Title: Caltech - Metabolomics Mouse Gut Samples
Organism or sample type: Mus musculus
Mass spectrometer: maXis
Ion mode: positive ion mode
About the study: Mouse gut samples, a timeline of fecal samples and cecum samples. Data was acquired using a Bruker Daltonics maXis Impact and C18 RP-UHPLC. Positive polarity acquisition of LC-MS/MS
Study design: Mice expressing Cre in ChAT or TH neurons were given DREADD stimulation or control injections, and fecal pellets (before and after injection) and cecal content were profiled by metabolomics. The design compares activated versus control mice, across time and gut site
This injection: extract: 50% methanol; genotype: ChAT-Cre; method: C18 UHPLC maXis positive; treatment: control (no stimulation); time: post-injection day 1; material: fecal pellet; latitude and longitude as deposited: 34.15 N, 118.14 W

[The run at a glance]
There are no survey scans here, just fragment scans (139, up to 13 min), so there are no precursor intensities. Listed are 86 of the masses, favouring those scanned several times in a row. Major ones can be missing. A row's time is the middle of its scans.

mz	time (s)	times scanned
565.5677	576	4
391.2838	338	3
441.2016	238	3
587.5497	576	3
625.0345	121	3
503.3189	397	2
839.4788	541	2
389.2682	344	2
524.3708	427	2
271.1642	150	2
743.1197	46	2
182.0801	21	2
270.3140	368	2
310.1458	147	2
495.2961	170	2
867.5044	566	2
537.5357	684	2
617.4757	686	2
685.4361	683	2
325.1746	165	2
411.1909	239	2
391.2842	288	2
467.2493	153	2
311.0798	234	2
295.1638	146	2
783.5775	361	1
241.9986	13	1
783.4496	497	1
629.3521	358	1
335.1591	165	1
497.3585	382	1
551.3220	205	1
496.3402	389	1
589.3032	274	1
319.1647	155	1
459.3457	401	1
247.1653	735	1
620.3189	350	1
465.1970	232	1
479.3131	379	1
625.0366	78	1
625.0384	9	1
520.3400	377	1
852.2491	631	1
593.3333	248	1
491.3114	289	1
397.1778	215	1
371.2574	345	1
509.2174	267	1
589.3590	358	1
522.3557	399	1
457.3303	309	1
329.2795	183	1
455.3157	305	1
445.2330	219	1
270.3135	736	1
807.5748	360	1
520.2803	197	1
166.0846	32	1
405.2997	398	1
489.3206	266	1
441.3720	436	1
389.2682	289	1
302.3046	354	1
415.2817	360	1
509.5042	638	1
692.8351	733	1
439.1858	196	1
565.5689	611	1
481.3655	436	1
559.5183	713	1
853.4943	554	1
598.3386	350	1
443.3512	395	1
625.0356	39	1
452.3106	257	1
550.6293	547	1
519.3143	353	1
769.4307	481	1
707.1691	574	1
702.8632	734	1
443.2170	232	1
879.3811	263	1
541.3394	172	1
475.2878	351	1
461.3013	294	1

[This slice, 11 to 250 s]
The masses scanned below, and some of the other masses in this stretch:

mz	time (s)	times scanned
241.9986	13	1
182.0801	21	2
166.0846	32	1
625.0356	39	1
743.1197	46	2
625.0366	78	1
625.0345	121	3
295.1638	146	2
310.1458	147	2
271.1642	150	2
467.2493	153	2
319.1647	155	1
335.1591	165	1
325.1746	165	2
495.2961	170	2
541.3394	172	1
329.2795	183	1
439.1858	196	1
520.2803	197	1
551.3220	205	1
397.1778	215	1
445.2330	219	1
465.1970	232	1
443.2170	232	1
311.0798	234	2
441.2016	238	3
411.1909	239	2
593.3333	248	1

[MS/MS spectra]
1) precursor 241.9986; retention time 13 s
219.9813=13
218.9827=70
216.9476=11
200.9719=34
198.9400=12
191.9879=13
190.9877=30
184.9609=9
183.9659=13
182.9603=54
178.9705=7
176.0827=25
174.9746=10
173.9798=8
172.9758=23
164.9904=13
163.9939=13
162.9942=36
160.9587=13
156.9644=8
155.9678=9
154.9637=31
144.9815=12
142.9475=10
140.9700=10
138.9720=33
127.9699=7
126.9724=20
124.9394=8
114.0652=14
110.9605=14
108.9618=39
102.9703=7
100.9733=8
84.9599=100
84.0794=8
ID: Likely inorganic or metal-containing ion.

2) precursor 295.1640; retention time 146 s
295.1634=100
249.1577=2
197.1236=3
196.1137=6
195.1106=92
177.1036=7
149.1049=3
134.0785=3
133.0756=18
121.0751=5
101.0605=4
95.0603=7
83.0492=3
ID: Best ion formula, uncertain: C15H23N2O4+.

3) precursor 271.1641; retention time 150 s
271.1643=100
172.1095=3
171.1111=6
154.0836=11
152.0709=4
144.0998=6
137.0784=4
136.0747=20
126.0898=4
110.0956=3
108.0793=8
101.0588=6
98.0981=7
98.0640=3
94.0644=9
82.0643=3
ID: Ion C13H23N2O4+, likely [M+H]+ of C13H22N2O4; structure open. This scan alone may not settle the call.

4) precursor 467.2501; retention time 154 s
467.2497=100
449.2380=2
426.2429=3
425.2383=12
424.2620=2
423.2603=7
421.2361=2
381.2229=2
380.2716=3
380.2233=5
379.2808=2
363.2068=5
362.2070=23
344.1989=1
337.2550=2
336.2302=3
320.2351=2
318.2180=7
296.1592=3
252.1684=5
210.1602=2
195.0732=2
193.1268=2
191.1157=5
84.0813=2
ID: Neutral losses: C2H2O to 425.2383. Best ion formula, uncertain: C22H35N4O7+.
Possible structures for C22H34N4O7 [M+H]+ (probability):
  CC(=O)NC(CCCCN=c1ccn(CCCCC(NC(C)=O)C(=O)O)c(C)c1O)C(=O)O (23%)
  not listed (77%)

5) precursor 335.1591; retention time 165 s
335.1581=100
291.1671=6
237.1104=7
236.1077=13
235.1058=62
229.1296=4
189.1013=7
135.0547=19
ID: Neutral losses: CO2 to 291.1671, C6H10O4 to 189.1013. Candidate ion formulas, none certain: C17H23N2O5+, score 0.69. The first would be C17H22N2O5 as [M+H]+. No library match.

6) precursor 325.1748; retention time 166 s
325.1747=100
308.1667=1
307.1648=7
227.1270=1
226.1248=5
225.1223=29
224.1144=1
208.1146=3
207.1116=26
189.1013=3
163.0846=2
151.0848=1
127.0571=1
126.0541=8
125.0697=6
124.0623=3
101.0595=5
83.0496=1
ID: Ion C16H25N2O5+, likely [M+H]+ of C16H24N2O5; structure open. This scan alone may not settle the call.
Possible structures for C16H24N2O5 [M+H]+ (probability):
  Z-DAP(BOC)-OL, CC(C)(C)OC(=O)NCC(CO)NC(=O)OCc1ccccc1 (9%)
  CC(C)(C)OC(=O)NC(CO)CNC(=O)OCc1ccccc1 (6%)
  not listed (85%)

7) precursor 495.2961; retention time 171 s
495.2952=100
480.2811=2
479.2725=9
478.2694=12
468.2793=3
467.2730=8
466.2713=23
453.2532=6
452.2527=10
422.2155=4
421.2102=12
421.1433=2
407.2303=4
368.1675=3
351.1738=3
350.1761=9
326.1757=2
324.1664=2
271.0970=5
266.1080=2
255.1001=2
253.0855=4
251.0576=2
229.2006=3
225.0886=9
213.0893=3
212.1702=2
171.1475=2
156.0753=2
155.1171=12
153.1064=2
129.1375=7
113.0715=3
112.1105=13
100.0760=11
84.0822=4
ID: Ion C28H39N4O4+, likely [M+H]+ of C28H38N4O4; structure open.
Possible structures for C28H38N4O4 [M+H]+ (probability):
  O=C1CC2NCCCNCCCCN(CCCN1)C(=O)CCc1ccc(O)c(c1)Oc1ccc2cc1 (in silico) (18%)
  not listed (82%)

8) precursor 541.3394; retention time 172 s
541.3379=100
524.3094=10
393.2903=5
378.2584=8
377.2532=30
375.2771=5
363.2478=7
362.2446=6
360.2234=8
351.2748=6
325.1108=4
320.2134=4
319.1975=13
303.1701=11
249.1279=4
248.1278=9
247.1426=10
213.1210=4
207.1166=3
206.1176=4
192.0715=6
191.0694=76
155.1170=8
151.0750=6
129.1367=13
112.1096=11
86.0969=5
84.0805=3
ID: Neutral losses: NH3 to 524.3094. Ion C30H45N4O5+, likely [M+H]+ of C30H44N4O5; structure open.

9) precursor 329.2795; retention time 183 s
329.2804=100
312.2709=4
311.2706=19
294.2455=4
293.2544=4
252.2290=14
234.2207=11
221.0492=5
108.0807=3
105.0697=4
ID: Low-mass fragments fit 108.0807 C7H10N+, 105.0697 C8H9+. No confident formula. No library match.

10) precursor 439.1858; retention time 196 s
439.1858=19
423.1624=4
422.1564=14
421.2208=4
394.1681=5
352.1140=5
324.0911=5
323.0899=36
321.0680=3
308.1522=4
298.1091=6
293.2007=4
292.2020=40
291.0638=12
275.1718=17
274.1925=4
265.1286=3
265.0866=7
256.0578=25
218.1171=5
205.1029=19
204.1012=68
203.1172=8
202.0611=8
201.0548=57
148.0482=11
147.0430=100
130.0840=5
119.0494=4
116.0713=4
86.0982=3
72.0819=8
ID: Neutral losses: NH3 to 422.1564. Ion C24H27N2O6+, likely [M+H]+ of C24H26N2O6; structure open. This scan alone may not settle the call.

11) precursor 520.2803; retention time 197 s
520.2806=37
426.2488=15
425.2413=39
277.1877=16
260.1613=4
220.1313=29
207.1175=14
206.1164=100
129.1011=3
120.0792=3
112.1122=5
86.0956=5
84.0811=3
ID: Low-mass fragments fit 112.1122 C7H14N+, 86.0956 C5H12N+. Candidate ion formulas, none certain: C30H38N3O5+, score 0.28. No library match.

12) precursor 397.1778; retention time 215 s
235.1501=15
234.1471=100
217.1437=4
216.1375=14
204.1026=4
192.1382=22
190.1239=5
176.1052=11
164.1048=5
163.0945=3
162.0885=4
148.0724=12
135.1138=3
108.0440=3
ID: Best ion formula, uncertain: C19H29N2O5S+.

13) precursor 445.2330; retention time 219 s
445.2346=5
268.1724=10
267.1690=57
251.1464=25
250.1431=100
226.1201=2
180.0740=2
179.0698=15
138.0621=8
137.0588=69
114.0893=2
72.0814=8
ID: Tentatively JBIR-94, COc1cc(CCC(=O)NCCCCNC(=O)CCc2ccc(O)c(OC)c2)ccc1O (C24H32N2O6, [M+H]+).
Possible structures for C24H32N2O6 [M+H]+ (probability):
  JBIR-94, COc1cc(CCC(=O)NCCCCNC(=O)CCc2ccc(O)c(OC)c2)ccc1O (67%)
  not listed (33%)

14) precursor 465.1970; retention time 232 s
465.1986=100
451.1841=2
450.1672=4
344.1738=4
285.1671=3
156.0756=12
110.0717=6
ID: Ion formula C24H30N2NaO6+; adduct and structure open. Another ion of the same compound would help confirm this.

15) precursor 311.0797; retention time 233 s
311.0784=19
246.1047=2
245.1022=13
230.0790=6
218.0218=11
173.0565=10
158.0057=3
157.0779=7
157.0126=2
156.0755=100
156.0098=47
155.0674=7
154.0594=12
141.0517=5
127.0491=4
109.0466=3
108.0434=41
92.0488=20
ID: [M+H]+ of C12H14N4O4S, probably Sulfadimethoxine, COc1cc(NS(=O)(=O)c2ccc(N)cc2)nc(OC)n1.
Possible structures for C12H14N4O4S [M+H]+ (probability):
  Sulfadimethoxine, COc1cc(NS(=O)(=O)c2ccc(N)cc2)nc(OC)n1 (79%)
  sulphamoprine, COc1cc(OC)nc(NS(=O)(=O)c2ccc(N)cc2)n1 (9%)
  Sulfadoxine, COc1ncnc(NS(=O)(=O)c2ccc(N)cc2)c1OC (5%)
  not listed (7%)

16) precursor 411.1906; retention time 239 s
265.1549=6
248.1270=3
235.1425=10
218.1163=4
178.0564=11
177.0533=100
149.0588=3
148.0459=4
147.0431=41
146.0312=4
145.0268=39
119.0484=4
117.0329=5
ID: [M+H]+ of C23H26N2O5, probably COc1cc(C=CC(=O)NCCCCNC(=O)C=Cc2ccc(O)cc2)ccc1O.
Possible structures for C23H26N2O5 [M+H]+ (probability):
  COc1cc(C=CC(=O)NCCCCNC(=O)C=Cc2ccc(O)cc2)ccc1O (72%)
  Coumaroyl feruloylputrescine, COc1cc(C=CC(=O)N(CCCCN)C(=O)C=Cc2ccc(O)cc2)ccc1O (4%)
  not listed (24%)

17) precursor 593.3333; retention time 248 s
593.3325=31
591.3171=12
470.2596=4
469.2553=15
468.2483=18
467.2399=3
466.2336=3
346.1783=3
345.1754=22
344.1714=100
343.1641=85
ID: Ion C33H45N4O6+, likely [M+H]+ of C33H44N4O6; structure open.
Possible structures for C33H44N4O6 [M+H]+ (probability):
  CCC1=C(C)C(=O)NC1CC1=NC(=Cc2[nH]c(CC3NC(=O)C(CC)C3C)c(C)c2CCC(=O)O)C(CCC(=O)O)=C1C (in silico) (12%)
  CCC=C(C)C(Cc1[nH]c(C=C2N=C(CC3NC(=O)C(C)=C3CC)C(C)=C2CCC(=O)O)c(CCC(=O)O)c1C)NC=O (4%)
  not listed (84%)

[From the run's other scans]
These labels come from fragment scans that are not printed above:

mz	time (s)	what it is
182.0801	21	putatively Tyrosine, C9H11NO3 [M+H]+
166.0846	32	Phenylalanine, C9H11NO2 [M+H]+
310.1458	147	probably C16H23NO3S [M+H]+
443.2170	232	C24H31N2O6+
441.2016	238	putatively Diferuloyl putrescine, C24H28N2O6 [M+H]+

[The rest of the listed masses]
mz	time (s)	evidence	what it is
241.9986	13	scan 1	probably an inorganic or metal-containing ion
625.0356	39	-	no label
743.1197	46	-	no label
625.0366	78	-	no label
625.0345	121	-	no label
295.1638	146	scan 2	tentatively C15H23N2O4+
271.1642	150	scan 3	probably C13H22N2O4 [M+H]+
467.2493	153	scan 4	tentatively C22H35N4O7+
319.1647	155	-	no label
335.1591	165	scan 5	no label
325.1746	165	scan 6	probably C16H24N2O5 [M+H]+
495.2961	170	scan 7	probably C28H38N4O4 [M+H]+
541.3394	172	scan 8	probably C30H44N4O5 [M+H]+
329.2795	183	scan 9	no label
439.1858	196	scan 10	probably C24H26N2O6 [M+H]+
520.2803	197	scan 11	no label
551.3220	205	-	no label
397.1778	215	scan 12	tentatively C19H29N2O5S+
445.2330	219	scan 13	tentatively JBIR-94, C24H32N2O6 [M+H]+
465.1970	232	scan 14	probably C24H30N2NaO6+
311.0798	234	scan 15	likely Sulfadimethoxine, C12H14N4O4S [M+H]+, often an added standard
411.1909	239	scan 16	likely COc1cc(C=CC(=O)NCCCCNC(=O)C=Cc2ccc(O)cc2)ccc1O, C23H26N2O5 [M+H]+
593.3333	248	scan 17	probably C33H44N4O6 [M+H]+